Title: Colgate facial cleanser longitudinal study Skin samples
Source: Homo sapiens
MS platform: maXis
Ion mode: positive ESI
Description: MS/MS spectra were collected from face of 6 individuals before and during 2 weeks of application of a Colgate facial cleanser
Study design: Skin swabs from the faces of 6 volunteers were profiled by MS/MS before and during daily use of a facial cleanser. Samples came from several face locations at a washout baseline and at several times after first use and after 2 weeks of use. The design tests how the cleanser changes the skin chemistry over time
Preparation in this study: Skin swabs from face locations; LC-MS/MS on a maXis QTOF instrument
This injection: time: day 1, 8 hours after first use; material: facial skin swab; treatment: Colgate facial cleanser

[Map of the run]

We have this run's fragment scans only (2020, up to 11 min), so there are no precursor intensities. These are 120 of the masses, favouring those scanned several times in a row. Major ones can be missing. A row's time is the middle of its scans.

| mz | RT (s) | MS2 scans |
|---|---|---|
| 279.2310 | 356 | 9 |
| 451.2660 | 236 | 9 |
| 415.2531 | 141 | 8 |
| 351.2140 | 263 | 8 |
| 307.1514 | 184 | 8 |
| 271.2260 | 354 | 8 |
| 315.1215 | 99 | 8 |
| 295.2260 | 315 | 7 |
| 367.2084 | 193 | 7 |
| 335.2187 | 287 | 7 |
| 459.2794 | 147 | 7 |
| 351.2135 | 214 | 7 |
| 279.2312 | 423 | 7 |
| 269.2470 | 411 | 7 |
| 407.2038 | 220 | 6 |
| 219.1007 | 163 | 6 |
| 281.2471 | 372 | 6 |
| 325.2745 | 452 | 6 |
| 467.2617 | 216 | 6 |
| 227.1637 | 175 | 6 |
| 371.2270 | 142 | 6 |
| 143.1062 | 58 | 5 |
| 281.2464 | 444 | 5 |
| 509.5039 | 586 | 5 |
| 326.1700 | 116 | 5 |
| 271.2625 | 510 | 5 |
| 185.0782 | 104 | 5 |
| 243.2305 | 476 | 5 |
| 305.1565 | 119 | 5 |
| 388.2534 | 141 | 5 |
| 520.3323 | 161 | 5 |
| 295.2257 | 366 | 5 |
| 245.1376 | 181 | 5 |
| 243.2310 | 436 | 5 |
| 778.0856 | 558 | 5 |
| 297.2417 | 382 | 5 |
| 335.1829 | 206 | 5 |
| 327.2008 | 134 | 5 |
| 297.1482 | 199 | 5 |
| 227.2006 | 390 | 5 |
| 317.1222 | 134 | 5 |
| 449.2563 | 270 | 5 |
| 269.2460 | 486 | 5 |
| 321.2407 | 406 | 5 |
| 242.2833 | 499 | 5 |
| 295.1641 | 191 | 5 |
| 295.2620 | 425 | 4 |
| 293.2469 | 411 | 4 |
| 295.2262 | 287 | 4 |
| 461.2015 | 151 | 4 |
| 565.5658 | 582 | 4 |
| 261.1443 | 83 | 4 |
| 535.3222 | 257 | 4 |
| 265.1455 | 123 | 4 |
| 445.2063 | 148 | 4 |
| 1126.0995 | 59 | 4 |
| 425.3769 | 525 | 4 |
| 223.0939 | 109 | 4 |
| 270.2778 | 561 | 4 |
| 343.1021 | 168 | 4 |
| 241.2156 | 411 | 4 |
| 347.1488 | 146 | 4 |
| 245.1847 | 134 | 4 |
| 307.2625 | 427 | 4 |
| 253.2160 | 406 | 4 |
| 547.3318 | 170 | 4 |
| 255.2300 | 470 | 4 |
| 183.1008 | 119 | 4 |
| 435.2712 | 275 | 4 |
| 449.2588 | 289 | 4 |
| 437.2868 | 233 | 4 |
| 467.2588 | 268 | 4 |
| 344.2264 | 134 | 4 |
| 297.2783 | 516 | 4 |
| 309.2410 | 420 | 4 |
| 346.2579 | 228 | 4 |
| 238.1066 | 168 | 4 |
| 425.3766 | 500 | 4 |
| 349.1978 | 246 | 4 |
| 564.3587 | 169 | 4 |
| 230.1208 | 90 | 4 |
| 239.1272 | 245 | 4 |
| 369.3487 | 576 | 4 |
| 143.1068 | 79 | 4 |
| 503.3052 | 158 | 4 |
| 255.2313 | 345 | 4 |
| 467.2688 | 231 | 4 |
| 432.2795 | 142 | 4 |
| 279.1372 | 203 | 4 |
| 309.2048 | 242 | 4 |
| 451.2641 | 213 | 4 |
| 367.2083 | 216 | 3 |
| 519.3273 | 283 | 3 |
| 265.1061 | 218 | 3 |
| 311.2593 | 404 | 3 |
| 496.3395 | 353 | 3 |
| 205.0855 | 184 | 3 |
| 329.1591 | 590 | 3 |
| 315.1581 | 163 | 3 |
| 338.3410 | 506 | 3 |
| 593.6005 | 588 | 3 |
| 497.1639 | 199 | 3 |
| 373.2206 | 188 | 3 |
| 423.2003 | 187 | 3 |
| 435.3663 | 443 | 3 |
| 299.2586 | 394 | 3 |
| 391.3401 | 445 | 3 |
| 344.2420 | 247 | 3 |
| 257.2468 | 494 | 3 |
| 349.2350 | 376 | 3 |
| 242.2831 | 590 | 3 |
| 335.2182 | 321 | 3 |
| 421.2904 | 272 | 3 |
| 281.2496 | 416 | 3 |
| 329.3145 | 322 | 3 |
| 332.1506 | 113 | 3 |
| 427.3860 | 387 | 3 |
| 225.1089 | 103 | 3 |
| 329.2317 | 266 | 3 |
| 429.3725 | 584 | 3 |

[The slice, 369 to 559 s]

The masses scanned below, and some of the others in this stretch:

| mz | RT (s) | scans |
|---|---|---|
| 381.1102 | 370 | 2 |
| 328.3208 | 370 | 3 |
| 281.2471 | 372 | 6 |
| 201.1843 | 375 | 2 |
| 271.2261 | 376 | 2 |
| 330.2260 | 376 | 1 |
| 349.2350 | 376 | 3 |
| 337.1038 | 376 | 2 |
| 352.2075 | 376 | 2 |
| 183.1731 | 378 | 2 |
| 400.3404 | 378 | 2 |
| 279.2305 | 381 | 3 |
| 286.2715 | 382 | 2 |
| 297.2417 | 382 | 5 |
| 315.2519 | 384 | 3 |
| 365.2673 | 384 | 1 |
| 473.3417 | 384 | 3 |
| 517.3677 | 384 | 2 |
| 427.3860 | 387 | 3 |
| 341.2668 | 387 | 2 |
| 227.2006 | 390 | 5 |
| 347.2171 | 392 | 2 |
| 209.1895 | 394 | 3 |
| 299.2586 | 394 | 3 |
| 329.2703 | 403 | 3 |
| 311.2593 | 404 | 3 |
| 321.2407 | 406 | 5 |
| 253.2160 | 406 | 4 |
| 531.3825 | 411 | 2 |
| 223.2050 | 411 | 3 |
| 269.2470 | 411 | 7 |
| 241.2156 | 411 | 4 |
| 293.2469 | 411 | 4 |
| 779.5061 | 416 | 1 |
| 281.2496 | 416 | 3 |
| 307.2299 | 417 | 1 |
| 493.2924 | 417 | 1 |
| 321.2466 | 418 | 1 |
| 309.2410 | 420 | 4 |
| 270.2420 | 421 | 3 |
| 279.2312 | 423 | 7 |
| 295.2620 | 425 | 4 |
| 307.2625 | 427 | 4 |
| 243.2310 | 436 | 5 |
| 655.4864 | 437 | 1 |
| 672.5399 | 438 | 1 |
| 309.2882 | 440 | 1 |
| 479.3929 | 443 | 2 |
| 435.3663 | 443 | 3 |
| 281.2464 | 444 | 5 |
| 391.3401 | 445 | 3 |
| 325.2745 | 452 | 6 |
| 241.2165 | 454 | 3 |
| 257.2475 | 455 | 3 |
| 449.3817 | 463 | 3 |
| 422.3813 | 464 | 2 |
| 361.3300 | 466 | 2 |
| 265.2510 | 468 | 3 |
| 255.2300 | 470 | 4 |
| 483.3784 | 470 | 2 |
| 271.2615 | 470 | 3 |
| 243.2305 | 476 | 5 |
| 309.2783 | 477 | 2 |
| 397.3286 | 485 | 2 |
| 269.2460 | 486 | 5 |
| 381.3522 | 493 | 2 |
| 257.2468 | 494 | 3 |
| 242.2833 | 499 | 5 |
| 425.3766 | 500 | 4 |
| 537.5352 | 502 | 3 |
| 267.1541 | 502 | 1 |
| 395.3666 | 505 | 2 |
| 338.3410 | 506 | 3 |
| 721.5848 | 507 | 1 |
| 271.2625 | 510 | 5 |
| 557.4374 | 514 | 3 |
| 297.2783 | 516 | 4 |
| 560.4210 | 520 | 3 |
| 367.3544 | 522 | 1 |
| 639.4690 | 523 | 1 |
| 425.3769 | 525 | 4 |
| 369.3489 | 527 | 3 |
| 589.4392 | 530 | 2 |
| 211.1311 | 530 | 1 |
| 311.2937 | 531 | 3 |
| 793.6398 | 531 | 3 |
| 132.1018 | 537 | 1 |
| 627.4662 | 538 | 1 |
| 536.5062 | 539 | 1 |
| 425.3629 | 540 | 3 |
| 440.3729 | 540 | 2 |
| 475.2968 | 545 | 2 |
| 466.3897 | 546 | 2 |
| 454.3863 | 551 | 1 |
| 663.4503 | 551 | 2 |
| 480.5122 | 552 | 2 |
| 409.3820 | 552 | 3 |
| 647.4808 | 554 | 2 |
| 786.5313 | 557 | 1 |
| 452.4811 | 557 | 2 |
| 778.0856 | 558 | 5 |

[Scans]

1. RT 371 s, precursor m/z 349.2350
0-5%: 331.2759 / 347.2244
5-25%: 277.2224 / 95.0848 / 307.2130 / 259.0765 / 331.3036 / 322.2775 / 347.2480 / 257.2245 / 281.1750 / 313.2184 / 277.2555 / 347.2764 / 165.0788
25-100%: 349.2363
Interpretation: Best ion formula, uncertain: C21H33O4+. A better scan would help confirm this.

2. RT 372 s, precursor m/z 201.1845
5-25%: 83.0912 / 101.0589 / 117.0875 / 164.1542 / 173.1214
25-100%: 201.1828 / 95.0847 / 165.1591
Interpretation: Best ion formula, uncertain: C12H25O2+.
Peak assignments:
- 201.1828 C12H25O2+ (precursor)
- 101.0589 C5H9O2+
- 95.0847 C7H11+
Possible structures for C12H24O2 [M+H]+ (probability):
- 0.11 cyclododecane-1,2-diol, OC1CCCCCCCCCCC1O
- 0.06 2-(2-ethyl-1-hydroxybutyl)cyclohexan-1-ol, CCC(CC)C(O)C1CCCCC1O
- 0.83 not listed

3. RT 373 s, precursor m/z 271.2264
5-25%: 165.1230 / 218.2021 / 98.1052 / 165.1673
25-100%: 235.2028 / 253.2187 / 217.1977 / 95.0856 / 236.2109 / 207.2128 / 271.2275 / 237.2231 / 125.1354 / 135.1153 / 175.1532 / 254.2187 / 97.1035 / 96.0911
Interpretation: The ion is C16H31O3+.

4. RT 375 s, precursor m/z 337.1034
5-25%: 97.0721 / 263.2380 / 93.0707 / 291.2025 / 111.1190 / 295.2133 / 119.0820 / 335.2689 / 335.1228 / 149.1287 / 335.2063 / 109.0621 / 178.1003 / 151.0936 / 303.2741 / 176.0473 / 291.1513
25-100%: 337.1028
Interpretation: The ion is C18H18NaO5+. Another ion of the same compound would help confirm this.

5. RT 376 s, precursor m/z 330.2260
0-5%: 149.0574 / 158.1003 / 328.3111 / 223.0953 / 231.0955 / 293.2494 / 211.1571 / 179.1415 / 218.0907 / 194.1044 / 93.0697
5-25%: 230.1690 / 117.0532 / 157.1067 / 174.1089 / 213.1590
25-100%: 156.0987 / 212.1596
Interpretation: Best ion formula, uncertain: C17H32NO5+. Much of the strong signal is not assigned to this ion.

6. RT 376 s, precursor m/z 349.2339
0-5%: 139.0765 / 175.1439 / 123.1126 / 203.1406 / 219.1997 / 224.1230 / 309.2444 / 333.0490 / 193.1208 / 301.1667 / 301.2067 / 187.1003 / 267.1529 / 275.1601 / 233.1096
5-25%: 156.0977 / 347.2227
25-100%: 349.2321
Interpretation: Best ion formula, uncertain: C21H33O4+. A better scan would help confirm this.

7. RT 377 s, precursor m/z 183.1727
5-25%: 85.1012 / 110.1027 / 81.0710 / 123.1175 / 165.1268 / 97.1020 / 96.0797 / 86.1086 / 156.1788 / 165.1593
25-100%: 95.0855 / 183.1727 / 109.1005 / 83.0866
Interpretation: Ion C12H23O+, likely [M+H-H2O]+ of C12H24O2; structure open. A better scan would help confirm this.
Peak assignments:
- 183.1727 C12H23O+ (precursor)
- 109.1005 C8H13+ loss of C4H10O
- 95.0855 C7H11+ loss of C5H12O
- 85.1012 C6H13+ loss of C6H10O
Possible structures for C12H24O2 [M+H-H2O]+ (probability):
- 0.21 Dodecanoic acid, CCCCCCCCCCCC(=O)O
- 0.79 not listed

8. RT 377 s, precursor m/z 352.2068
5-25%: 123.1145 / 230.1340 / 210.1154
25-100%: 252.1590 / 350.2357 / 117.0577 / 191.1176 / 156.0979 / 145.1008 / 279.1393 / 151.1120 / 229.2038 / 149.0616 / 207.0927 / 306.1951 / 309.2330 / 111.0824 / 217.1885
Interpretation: Small ions: 151.1120 C10H15O+, 145.1008 C11H13+. No formula scored well. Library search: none.

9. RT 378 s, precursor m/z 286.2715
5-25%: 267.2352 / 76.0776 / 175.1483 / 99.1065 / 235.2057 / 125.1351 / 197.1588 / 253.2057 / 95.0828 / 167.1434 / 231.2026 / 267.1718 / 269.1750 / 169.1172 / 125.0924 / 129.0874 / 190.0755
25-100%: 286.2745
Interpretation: The ion is C17H36NO2+. A better scan would help confirm this. Much of the strong signal is not assigned to this ion.

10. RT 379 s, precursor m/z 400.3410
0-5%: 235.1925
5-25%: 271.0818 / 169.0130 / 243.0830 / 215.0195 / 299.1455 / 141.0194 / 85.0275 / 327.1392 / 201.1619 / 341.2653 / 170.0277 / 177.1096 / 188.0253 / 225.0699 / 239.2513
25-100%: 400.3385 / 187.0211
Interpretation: Best ion formula, uncertain: C23H46NO4+.

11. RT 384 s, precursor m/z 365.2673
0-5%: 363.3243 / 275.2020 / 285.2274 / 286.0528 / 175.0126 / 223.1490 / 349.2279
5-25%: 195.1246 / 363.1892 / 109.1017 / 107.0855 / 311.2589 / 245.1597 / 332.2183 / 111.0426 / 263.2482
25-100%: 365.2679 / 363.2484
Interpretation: Small ions: 109.1017 C8H13+, 107.0855 C8H11+. No formula scored well. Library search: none.

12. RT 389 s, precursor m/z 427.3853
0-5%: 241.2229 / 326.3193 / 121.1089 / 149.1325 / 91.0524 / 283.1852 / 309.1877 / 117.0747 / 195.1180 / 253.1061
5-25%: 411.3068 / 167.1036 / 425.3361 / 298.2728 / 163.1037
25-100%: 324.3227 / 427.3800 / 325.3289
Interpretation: [M+H]+ of C25H50N2O3; a weak lead is carboxymethyl-dimethyl-[3-(octadecanoylamino)propyl]azanium, CCCCCCCCCCCCCCCCCC(=O)NCCC[N+](C)(C)CC(=O)[O-] or something close to it. A better scan would help confirm this.
Peak assignments:
- 324.3227 C21H42NO+
- 298.2728 C18H36NO2+
- 149.1325 C11H17+
- 91.0524 C7H7+

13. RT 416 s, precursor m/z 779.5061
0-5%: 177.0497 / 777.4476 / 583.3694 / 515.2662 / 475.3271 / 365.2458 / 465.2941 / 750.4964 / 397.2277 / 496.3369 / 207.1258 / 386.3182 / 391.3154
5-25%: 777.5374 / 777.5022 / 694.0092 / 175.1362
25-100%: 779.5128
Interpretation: Best ion formula, uncertain: C38H76NaO14+. Another ion of the same compound would help confirm this.

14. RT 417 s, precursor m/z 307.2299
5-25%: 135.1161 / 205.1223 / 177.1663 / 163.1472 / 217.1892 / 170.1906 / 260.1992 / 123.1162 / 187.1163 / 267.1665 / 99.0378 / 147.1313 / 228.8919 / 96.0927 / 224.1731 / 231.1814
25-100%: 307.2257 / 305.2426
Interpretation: No formula scored well. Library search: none.

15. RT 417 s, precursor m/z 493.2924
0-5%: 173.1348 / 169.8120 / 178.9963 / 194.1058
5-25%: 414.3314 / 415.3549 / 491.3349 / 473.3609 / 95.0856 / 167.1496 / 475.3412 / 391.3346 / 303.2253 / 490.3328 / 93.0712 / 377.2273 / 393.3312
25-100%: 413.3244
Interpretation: Best ion formula, uncertain: C24H46O8P+.
Peak assignments:
- 413.3244 C24H45O5+ loss of HPO3
- 377.2273 C22H33O5+
- 95.0856 C7H11+

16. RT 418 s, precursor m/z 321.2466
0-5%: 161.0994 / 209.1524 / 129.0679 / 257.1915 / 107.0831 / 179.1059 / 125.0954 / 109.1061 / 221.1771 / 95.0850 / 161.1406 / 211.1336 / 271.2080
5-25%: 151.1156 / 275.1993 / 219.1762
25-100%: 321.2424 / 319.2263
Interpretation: Small ions: 95.0850 C7H11+. No formula scored well. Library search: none.

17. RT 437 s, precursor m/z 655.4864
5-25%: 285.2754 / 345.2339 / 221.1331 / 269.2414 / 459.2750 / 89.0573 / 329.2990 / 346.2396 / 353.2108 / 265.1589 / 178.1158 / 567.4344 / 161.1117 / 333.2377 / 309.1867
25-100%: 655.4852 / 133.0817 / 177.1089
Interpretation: Best ion formula, uncertain: C39H68NaO6+. The call may need more than this one scan.

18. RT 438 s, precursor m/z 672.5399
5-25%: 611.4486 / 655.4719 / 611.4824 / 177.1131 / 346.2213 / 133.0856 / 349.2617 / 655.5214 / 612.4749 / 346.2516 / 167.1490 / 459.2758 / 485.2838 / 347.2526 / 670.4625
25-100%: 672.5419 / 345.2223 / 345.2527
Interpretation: Tentative formulas, best first: C38H74NO8+ 0.28. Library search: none.

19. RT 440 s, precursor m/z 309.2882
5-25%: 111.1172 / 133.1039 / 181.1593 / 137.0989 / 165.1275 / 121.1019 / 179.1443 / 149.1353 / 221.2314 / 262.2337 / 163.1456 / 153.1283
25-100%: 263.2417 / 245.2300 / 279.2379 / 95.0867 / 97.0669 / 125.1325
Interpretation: Small ions: 165.1275 C11H17O+, 125.1325 C9H17+, 111.1172 C8H15+. No formula scored well. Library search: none.

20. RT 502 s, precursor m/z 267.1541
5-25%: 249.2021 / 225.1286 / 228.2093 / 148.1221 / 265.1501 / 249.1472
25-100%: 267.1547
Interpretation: Best ion formula, uncertain: C13H24NaO4+. A better scan would help confirm this.

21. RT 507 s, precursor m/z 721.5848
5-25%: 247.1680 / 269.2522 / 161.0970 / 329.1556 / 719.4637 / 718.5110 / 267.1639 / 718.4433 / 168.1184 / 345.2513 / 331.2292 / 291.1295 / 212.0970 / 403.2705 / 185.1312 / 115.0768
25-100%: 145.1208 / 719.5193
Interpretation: Best ion formula, uncertain: C40H81O10+. A better scan would help confirm this.

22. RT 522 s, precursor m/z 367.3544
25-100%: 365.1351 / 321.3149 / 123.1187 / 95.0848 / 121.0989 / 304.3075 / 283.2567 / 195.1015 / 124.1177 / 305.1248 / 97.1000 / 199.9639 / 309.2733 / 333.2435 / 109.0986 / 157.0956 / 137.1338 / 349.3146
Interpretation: Best ion formula, uncertain: C24H47O2+. A better scan would help confirm this. Much of the strong signal is not assigned to this ion.

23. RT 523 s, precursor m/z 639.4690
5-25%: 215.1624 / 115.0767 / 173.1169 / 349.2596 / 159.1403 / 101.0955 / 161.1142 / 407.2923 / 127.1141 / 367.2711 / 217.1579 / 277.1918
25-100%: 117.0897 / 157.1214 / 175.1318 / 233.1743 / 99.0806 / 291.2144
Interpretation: Ion C33H67O11+, likely [M+H]+ of C33H66O11; structure open.
Peak assignments:
- 291.2144 C15H31O5+
- 277.1918 C21H25+
- 233.1743 C12H25O4+
- 217.1579 C15H21O+
- 215.1624 C12H23O3+
- 175.1318 C9H19O3+
- 173.1169 C9H17O3+
- 157.1214 C9H17O2+
- 117.0897 C6H13O2+
- 101.0955 C6H13O+
- 99.0806 C6H11O+

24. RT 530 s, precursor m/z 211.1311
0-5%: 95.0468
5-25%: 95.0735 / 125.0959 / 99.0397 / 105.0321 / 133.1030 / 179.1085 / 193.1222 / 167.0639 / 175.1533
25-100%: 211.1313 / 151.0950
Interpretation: Best ion formula, uncertain: C12H19O3+. A better scan would help confirm this.

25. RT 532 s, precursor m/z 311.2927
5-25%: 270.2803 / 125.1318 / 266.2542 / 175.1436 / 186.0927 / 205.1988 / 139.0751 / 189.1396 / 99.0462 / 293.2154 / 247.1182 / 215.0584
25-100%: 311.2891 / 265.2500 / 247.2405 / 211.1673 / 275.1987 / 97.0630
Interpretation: Losses from the precursor: C2H6O to 265.2500. Tentative formulas, best first: C20H39O2+ 0.50. If right, neutral C20H38O2, [M+H]+. If C20H39O2+: peaks explained: 265.2500 C18H33O+, 247.2405 C18H31+, 211.1673 C13H23O2+, 125.1318 C9H17+, 97.0630 C6H9O+. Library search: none.

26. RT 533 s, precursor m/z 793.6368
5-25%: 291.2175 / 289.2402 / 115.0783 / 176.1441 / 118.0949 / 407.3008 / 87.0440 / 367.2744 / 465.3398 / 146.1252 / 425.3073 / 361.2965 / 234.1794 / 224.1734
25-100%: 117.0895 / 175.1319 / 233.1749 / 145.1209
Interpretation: Small ions: 87.0440 C4H7O2+. No formula scored well. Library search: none.

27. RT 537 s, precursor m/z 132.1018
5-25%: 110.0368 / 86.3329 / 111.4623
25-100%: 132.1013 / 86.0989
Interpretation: The ion is C6H14NO2+. A better scan would help confirm this.

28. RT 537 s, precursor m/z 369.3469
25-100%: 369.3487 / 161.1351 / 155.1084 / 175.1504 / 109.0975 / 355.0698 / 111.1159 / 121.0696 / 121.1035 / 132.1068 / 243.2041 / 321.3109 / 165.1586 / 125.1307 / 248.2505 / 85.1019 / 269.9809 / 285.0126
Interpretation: Small ions: 125.1307 C9H17+, 111.1159 C8H15+, 85.1019 C6H13+. No formula scored well. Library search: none.

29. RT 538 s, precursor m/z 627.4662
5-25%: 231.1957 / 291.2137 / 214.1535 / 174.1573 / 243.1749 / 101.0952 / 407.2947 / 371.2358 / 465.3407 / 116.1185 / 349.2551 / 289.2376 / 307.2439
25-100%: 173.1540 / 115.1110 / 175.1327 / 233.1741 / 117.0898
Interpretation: Best ion formula, uncertain: C32H67O11+.
Peak assignments:
- 465.3407 C24H49O8+
- 407.2947 C21H43O7+
- 349.2551 C18H37O6+
- 307.2439 C16H35O5+
- 291.2137 C15H31O5+
- 289.2376 C16H33O4+
- 233.1741 C12H25O4+
- 231.1957 C13H27O3+
- 175.1327 C9H19O3+
- 117.0898 C6H13O2+
- 115.1110 C7H15O+
- 101.0952 C6H13O+

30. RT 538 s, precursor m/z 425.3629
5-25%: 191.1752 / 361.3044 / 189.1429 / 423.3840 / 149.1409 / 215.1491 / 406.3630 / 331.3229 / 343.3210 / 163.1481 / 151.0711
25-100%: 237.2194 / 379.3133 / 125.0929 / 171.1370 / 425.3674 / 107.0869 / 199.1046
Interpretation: Best ion formula, uncertain: C26H49O4+. A better scan would help confirm this. Much of the strong signal is not assigned to this ion.

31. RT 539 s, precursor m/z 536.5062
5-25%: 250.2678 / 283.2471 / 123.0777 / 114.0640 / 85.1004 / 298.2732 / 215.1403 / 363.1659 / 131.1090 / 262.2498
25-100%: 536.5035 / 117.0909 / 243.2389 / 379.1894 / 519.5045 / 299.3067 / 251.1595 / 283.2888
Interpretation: The ion is C34H66NO3+. A better scan would help confirm this.

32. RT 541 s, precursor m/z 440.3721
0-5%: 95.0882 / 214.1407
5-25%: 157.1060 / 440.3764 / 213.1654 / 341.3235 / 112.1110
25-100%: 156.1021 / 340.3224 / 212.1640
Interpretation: Small ions: 156.1021 C8H14NO2+, 112.1110 C7H14N+. No formula scored well. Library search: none.

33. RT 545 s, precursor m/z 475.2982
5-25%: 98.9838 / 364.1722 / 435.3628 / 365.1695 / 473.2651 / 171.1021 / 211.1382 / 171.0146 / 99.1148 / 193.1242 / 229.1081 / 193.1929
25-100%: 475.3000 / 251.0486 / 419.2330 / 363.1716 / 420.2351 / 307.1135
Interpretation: Losses from the precursor: C4H8 to 419.2330. No formula scored well. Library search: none.

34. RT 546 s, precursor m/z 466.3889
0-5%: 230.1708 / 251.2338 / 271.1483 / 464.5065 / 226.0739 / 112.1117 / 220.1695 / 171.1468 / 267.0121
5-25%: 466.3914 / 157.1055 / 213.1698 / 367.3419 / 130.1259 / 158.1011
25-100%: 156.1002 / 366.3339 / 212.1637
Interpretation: Best ion formula, uncertain: C28H52NO4+.
Peak assignments:
- 466.3914 C28H52NO4+ (precursor)
- 366.3339 C23H44NO2+
- 212.1637 C12H22NO2+
- 156.1002 C8H14NO2+

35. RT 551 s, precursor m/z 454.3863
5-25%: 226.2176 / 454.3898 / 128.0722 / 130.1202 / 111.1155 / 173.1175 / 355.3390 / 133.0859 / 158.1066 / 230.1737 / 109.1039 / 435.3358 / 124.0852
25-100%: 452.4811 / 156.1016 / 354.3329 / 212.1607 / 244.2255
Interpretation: Small ions: 156.1016 C8H14NO2+, 111.1155 C8H15+. No formula scored well. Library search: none.

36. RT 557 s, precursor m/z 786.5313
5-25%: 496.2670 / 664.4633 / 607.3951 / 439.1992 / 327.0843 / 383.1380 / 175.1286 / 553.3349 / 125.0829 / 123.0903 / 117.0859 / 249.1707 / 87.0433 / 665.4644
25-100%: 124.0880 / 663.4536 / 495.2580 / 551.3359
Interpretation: Small ions: 87.0433 C4H7O2+. No formula scored well. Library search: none.

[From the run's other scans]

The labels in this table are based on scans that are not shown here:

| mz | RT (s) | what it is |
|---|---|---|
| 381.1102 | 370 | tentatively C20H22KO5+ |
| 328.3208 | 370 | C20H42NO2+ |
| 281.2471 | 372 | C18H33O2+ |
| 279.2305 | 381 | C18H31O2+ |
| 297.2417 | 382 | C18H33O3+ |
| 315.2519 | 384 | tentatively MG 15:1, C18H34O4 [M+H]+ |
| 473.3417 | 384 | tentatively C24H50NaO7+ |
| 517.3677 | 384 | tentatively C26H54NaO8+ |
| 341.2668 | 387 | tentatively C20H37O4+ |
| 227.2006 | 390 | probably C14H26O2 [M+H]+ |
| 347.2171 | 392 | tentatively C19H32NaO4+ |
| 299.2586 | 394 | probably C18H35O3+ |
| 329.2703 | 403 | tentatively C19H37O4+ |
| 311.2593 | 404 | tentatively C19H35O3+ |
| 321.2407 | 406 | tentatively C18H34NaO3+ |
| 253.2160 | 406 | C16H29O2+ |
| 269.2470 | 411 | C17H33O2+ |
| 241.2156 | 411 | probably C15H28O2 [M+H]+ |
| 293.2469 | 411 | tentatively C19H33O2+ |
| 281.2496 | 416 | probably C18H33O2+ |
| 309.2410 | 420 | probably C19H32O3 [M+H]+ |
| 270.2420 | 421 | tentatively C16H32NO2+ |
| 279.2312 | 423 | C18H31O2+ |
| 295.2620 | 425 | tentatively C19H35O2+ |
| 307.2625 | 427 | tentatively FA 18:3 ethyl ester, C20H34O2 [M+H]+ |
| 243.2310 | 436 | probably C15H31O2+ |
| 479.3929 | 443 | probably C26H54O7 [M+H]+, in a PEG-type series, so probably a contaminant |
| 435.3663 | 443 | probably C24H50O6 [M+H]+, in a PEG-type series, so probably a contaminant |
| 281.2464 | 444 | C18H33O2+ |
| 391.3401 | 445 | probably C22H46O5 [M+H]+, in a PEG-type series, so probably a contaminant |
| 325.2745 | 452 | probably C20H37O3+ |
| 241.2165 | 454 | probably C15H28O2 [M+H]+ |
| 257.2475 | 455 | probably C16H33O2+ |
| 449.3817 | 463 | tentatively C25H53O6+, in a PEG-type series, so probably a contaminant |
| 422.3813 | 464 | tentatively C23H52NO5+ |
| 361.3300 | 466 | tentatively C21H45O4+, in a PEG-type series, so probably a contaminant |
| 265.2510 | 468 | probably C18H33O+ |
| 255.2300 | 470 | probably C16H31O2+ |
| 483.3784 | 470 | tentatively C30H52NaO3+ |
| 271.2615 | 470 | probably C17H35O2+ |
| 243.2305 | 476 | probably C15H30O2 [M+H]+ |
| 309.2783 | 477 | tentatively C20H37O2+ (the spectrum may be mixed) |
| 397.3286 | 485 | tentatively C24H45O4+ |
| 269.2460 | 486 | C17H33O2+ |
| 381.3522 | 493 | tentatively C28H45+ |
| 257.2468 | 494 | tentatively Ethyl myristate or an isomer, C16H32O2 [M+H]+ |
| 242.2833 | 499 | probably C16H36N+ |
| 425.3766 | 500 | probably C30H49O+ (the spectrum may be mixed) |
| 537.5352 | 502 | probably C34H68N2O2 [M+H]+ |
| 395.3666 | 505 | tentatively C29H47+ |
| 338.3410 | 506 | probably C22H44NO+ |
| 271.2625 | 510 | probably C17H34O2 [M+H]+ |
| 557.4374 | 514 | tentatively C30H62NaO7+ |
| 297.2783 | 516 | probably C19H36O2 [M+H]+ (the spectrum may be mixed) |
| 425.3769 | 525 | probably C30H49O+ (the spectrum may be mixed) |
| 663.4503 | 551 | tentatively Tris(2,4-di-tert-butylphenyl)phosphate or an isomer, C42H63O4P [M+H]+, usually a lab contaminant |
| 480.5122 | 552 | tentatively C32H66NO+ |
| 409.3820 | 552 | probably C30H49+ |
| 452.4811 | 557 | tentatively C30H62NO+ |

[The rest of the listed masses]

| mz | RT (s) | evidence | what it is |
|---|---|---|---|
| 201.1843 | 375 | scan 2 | tentatively C12H25O2+ |
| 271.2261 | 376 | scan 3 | probably C16H31O3+ |
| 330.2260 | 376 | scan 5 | tentatively C17H32NO5+ (the spectrum may be mixed) |
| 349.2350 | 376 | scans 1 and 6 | tentatively C21H33O4+ |
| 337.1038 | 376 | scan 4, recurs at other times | probably C18H18NaO5+ (perhaps background, or a peak's tail) |
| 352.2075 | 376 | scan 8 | no label |
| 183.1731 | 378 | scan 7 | probably C12H24O2 [M+H-H2O]+ |
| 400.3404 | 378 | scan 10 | tentatively C23H46NO4+ |
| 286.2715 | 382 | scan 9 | probably C17H36NO2+ (the spectrum may be mixed) |
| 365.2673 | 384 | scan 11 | no label |
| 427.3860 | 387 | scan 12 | tentatively carboxymethyl-dimethyl-[3-(octadecanoylamino)propyl]azanium or an isomer, C25H50N2O3 [M+H]+, usually a lab contaminant |
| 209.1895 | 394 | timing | probably [M+H-H2O]+ of the molecule that gives 227.2006 (C14H26O2) |
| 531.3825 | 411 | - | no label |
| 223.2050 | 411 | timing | probably [M+H-H2O]+ of the molecule that gives 241.2156 (C15H28O2) |
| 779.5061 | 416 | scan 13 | tentatively C38H76NaO14+ |
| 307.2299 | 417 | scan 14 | no label |
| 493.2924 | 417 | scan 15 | tentatively C24H46O8P+ |
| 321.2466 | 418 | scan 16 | no label |
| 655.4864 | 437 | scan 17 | tentatively C39H68NaO6+ |
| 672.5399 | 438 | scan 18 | no label |
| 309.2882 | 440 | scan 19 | no label |
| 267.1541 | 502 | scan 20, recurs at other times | tentatively C13H24NaO4+ (perhaps background, or a peak's tail) |
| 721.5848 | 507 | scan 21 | tentatively C40H81O10+ |
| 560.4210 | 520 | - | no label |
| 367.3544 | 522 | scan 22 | tentatively C24H47O2+ (the spectrum may be mixed) |
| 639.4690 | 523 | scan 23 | probably C33H66O11 [M+H]+ |
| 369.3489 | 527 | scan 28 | no label |
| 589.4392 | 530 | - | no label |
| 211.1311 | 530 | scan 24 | tentatively C12H19O3+ |
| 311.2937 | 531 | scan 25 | no label |
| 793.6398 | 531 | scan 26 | no label |
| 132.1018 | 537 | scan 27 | probably C6H14NO2+ |
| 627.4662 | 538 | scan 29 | tentatively C32H67O11+ |
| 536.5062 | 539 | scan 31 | probably C34H66NO3+ |
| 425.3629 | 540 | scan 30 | tentatively C26H49O4+ (the spectrum may be mixed) |
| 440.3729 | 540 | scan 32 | no label |
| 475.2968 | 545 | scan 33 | no label |
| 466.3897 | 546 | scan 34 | tentatively C28H52NO4+ |
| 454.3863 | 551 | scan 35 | no label |
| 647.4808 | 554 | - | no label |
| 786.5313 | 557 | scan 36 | no label |
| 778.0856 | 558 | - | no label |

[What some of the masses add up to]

- At 390 s, 2 masses probably come from one molecule, C14H26O2: 227.2006 [M+H]+ and 209.1895 [M+H-H2O]+.
- At 411 s, 2 masses probably come from one molecule, C15H28O2: 241.2156 [M+H]+ and 223.2050 [M+H-H2O]+.